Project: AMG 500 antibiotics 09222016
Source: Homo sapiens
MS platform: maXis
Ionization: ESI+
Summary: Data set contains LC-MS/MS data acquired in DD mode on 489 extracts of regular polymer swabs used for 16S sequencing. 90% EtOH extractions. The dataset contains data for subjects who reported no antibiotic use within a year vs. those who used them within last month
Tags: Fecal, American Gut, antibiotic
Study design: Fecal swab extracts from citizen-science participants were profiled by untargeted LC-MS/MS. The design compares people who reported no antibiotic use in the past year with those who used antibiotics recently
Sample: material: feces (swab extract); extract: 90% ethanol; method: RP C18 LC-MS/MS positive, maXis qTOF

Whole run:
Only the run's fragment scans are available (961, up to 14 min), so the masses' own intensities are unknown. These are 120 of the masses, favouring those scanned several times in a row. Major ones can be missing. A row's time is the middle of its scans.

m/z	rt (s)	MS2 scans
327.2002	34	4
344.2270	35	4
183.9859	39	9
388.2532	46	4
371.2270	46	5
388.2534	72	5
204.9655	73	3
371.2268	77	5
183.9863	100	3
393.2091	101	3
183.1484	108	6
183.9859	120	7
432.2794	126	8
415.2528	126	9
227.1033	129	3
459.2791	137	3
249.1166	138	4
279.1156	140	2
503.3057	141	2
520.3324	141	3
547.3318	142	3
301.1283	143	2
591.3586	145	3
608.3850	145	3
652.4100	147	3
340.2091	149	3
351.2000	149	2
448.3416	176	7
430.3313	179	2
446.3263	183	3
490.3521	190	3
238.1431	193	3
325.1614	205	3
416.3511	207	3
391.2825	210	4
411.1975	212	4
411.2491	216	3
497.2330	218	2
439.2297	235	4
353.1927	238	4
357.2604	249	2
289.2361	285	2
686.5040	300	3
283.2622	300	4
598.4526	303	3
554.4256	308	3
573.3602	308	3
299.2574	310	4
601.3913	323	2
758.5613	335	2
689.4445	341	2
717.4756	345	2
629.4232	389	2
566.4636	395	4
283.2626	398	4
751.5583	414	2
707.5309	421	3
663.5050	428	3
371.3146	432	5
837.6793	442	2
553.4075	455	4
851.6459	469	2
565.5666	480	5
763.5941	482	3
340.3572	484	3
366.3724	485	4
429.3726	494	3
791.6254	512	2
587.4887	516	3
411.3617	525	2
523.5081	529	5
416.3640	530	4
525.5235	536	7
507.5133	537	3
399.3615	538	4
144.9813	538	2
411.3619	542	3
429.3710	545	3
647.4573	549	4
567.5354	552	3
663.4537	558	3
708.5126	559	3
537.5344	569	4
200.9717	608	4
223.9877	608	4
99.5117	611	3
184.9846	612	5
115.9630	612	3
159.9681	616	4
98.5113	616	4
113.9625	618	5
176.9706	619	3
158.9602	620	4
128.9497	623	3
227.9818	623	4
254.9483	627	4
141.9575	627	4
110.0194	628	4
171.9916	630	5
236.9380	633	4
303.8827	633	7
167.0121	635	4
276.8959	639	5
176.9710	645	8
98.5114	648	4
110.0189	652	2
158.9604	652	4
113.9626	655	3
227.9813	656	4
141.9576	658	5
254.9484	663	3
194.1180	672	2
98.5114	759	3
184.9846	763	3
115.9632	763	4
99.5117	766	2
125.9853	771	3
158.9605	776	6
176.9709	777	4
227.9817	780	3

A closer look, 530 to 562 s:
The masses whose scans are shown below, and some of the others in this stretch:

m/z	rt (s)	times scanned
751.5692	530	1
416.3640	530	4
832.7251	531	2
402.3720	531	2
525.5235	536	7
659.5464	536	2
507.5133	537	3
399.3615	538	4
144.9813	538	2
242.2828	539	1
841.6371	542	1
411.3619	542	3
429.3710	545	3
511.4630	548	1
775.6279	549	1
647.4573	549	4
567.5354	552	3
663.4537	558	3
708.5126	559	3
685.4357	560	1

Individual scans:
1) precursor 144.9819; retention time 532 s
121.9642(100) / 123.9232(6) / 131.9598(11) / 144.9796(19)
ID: Ion formula probably C2H7ClO3P+. Some main peaks are unassigned, so the spectrum may be mixed.

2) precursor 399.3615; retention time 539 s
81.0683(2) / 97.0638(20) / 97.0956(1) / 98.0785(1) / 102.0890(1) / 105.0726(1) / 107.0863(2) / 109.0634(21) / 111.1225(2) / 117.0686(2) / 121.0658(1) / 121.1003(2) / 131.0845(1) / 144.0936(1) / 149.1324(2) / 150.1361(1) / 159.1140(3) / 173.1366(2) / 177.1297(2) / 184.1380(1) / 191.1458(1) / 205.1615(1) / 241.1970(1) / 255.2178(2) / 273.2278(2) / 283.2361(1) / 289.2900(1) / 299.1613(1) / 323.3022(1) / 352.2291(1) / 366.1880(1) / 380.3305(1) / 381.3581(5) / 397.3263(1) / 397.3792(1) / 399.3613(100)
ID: C28H47O+; most likely C28H46O as [M+H]+. No structure assigned.

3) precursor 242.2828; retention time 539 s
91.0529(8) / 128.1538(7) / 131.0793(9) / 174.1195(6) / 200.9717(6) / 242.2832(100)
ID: Ion formula probably C16H36N+. A better scan would help confirm this.

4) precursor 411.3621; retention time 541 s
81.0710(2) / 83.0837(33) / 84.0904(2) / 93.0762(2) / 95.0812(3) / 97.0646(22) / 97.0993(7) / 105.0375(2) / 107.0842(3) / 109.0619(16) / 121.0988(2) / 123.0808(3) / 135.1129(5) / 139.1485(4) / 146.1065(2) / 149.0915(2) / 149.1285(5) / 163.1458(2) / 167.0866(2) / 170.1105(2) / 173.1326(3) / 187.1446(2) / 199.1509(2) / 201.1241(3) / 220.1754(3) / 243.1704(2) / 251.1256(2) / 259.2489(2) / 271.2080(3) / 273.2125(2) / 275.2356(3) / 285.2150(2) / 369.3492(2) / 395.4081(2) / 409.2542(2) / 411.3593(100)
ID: Ion formula probably C29H47O+. A better scan would help confirm this.

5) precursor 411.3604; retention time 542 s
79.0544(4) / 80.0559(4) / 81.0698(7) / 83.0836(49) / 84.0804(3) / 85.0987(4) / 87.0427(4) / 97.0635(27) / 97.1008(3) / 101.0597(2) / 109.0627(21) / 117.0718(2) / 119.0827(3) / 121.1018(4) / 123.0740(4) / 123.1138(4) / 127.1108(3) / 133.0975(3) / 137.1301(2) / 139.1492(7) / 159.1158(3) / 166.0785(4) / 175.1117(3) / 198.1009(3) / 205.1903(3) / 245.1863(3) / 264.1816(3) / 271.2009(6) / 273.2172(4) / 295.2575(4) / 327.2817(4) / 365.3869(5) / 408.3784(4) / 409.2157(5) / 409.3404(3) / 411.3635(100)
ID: Ion formula probably C29H47O+. A better scan would help confirm this.

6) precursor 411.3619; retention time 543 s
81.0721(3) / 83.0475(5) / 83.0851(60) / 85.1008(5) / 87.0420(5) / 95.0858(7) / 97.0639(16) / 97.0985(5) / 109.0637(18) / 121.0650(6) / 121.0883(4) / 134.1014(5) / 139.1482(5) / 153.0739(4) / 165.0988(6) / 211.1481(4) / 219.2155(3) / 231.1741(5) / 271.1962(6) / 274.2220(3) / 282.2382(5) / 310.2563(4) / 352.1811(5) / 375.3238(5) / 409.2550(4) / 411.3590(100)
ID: C29H47O+; most likely C29H46O as [M+H]+. No structure assigned. Confidence 0.92.
Chance of each structure for C29H46O [M+H]+: Stigmasta-4,22-dien-3-one, CCC(C=CC(C)C1CCC2C3CCC4=CC(=O)CCC4(C)C3CCC12C)C(C)C (49%); C=C(C)C(C)(C)CCC(C)C1CCC2C3CCC4=CC(=O)CCC4(C)C3CCC12C (4%); CCC(=CCC(C)C)C(C)C1CCC2C3CCC4=CC(=O)CCC4(C)C3CCC12C (4%); something else (43%)
Peak assignments: 411.3590 = C29H47O+ (precursor); 231.1741 = C16H23O+; 211.1481 = C16H19+; 139.1482 = C10H19+; 121.0650 = C8H9O+; 109.0637 = C7H9O+; 97.0639 = C6H9O+; 95.0858 = C7H11+; 85.1008 = C6H13+; 83.0851 = C6H11+

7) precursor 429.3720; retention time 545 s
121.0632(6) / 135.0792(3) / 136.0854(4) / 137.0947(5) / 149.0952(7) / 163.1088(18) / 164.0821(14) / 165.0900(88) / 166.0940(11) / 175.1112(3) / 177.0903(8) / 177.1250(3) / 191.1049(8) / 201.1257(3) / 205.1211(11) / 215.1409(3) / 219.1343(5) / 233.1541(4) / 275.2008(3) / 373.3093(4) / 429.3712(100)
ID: C29H49O2+; most likely C29H48O2 as [M+H]+. No structure assigned. Confidence 0.72. Class: Prenol lipids.
Chance of each structure for C29H48O2 [M+H]+: Cc1c(C)c2c(c(C)c1O)C=CC(C)(CCCC(C)CCCC(C)CCCC(C)C)O2 (13%); C=C(C)C(CCC(C)CCCC(C)C)CCC1(C)CCc2c(C)c(O)c(C)c(C)c2O1 (3%); something else (84%)
Peak assignments: 429.3712 = C29H49O2+ (precursor); 373.3093 = C25H41O2+; 233.1541 = C15H21O2+; 205.1211 = C13H17O2+; 177.0903 = C11H13O2+; 165.0900 = C10H13O2+; 164.0821 = C10H12O2+•; 149.0952 = C10H13O+

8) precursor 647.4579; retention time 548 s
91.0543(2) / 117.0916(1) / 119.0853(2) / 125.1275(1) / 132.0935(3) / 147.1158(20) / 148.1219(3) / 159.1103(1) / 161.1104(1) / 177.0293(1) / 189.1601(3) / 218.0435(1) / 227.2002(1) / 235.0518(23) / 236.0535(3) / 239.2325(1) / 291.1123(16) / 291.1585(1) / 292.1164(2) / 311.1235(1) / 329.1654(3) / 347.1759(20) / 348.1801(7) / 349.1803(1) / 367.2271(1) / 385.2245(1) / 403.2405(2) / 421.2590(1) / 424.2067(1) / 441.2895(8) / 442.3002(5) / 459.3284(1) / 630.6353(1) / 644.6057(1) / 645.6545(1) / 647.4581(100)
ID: Tentatively Irgafos 168, CC(C)(C)c1ccc(OP(Oc2ccc(C(C)(C)C)cc2C(C)(C)C)Oc2ccc(C(C)(C)C)cc2C(C)(C)C)c(C(C)(C)C)c1 (C42H63O3P, [M+H]+). Confidence 0.67. Class: Benzene and substituted derivatives.
Chance of each structure for C42H63O3P [M+H]+: Irgafos 168, CC(C)(C)c1ccc(OP(Oc2ccc(C(C)(C)C)cc2C(C)(C)C)Oc2ccc(C(C)(C)C)cc2C(C)(C)C)c(C(C)(C)C)c1 (67%); tris[2-tert-butyl-4-(2-methylpropyl)phenyl] phosphite, CC(C)Cc1ccc(OP(Oc2ccc(CC(C)C)cc2C(C)(C)C)Oc2ccc(CC(C)C)cc2C(C)(C)C)c(C(C)(C)C)c1 (3%); something else (30%)
Peak assignments: 647.4581 = C42H64O3P+ (precursor); 403.2405 = C24H36O3P+; 347.1759 = C20H28O3P+; 235.0518 = C12H12O3P+; 147.1158 = C11H15+; 132.0935 = C10H12+•; 119.0853 = C9H11+; 91.0543 = C7H7+

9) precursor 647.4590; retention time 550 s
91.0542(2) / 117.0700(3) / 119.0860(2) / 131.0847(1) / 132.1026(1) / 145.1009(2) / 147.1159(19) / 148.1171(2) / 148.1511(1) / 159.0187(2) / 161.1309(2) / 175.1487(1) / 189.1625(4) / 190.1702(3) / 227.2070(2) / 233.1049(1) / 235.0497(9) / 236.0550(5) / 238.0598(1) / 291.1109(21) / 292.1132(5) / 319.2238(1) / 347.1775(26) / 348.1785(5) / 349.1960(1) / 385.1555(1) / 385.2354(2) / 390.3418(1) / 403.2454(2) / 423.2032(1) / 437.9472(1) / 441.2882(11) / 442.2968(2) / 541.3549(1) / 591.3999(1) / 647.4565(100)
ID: Ion formula probably C42H64O3P+. A better scan would help confirm this.

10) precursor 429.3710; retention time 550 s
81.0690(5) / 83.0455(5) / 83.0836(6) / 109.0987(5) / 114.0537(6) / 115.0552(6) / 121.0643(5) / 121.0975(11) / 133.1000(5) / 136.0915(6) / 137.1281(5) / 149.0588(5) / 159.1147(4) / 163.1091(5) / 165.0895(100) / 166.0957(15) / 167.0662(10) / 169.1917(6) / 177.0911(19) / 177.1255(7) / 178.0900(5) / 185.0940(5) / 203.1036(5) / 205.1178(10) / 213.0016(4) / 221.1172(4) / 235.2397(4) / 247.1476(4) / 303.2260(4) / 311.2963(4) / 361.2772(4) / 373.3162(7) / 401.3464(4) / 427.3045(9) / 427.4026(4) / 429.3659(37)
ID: Composition C29H49O2+; not identified further. A better scan would help confirm this.

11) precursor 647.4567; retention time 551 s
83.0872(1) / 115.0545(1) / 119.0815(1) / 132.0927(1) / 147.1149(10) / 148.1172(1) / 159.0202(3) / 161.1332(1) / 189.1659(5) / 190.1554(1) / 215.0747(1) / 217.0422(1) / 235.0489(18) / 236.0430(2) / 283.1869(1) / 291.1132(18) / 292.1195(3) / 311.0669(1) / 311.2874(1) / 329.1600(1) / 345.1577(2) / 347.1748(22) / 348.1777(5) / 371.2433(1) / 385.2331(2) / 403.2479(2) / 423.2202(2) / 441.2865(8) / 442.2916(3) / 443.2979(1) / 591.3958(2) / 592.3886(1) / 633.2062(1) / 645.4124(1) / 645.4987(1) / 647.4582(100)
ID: Ion formula probably C42H64O3P+. A better scan would help confirm this.

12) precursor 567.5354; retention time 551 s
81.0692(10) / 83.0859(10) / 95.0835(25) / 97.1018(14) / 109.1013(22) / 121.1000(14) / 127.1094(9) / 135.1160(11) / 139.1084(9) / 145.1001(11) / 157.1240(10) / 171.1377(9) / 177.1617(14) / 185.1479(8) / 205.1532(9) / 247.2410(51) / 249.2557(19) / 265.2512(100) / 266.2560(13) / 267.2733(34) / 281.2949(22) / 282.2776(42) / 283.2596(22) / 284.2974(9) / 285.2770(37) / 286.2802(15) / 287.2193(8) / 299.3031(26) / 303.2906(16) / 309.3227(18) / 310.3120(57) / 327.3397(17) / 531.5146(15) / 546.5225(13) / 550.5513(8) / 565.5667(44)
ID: Ion formula probably C36H71O4+. Some main peaks are unassigned, so the spectrum may be mixed.

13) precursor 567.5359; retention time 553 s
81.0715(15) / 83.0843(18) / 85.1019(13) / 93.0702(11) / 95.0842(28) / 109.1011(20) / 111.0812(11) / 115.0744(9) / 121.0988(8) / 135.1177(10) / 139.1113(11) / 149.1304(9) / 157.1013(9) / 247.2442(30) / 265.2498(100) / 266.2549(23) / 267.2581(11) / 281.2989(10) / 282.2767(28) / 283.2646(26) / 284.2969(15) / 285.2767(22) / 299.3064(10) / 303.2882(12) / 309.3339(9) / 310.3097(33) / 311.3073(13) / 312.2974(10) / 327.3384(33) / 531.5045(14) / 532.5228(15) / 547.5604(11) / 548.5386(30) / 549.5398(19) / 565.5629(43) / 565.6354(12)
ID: Ion formula probably C36H71O4+. A better scan would help confirm this. Some main peaks are unassigned, so the spectrum may be mixed.

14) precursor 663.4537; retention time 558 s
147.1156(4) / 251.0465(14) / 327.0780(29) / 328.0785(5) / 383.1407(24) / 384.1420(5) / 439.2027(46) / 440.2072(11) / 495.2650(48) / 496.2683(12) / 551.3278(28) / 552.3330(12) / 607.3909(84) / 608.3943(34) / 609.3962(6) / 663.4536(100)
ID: Level 2: Tris(2,4-di-tert-butylphenyl)phosphate | C42H63O4P | [M+H]+ | CC(C)(C)c1ccc(OP(=O)(Oc2ccc(C(C)(C)C)cc2C(C)(C)C)Oc2ccc(C(C)(C)C)cc2C(C)(C)C)c(C(C)(C)C)c1. Class: Organic phosphoric acids and derivatives.
Peak assignments: 663.4536 = C42H64O4P+ (precursor); 607.3909 = C38H56O4P+; 551.3278 = C34H48O4P+; 495.2650 = C30H40O4P+; 439.2027 = C26H32O4P+; 383.1407 = C22H24O4P+

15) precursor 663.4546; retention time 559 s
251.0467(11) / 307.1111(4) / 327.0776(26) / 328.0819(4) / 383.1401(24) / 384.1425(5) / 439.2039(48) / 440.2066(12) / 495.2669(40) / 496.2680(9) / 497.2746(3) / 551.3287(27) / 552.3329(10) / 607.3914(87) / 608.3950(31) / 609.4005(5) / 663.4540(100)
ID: Neutral formula C42H63O4P ([M+H]+); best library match Tris(2,4-di-tert-butylphenyl)phosphate, SMILES CC(C)(C)c1ccc(OP(=O)(Oc2ccc(C(C)(C)C)cc2C(C)(C)C)Oc2ccc(C(C)(C)C)cc2C(C)(C)C)c(C(C)(C)C)c1. (Organic phosphoric acids and derivatives).
Peak assignments: 663.4540 = C42H64O4P+ (precursor); 607.3914 = C38H56O4P+; 551.3287 = C34H48O4P+; 495.2669 = C30H40O4P+; 439.2039 = C26H32O4P+; 383.1401 = C22H24O4P+; 327.0776 = C18H16O4P+

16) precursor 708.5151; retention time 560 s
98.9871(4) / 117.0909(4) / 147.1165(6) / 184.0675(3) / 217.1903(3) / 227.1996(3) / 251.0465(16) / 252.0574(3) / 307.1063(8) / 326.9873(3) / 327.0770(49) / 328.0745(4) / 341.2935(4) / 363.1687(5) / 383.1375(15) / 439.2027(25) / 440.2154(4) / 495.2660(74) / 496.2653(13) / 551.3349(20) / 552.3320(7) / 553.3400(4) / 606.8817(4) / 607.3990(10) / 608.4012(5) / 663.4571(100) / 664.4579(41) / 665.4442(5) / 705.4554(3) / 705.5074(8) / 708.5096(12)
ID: Mass differences fit C2H7N to 663.4571.

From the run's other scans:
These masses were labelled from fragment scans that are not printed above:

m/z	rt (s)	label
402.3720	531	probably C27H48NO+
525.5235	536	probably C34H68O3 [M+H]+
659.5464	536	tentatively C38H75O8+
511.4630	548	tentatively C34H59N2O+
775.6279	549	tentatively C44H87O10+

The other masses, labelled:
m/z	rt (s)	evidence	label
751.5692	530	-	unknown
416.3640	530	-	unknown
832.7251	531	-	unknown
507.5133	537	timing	probably [M+H-H2O]+ of the molecule that gives 525.5235 (C34H68O3)
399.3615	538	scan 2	probably C28H46O [M+H]+
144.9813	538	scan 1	tentatively C2H7ClO3P+ (the spectrum may be mixed)
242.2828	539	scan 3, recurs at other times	tentatively C16H36N+ (perhaps background, or a peak's tail)
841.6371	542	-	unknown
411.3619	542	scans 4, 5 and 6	probably C29H46O [M+H]+
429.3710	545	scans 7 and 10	probably C29H48O2 [M+H]+
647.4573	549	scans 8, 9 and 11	tentatively Irgafos 168, C42H63O3P [M+H]+, usually a lab contaminant
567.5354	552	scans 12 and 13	tentatively C36H71O4+ (the spectrum may be mixed)
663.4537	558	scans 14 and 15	putatively Tris(2,4-di-tert-butylphenyl)phosphate, C42H63O4P [M+H]+, usually a lab contaminant
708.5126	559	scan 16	unknown
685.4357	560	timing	probably [M+Na]+ of the molecule that gives 663.4537 (putatively Tris(2,4-di-tert-butylphenyl)phosphate), usually a lab contaminant

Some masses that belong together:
- At 536 s, 2 masses probably come from one molecule, C34H68O3: 525.5235 [M+H]+ and 507.5133 [M+H-H2O]+.
- At 558 s, 2 masses probably come from one molecule, putatively Tris(2,4-di-tert-butylphenyl)phosphate (C42H63O4P), usually a lab contaminant: 663.4537 [M+H]+ and 685.4357 [M+Na]+.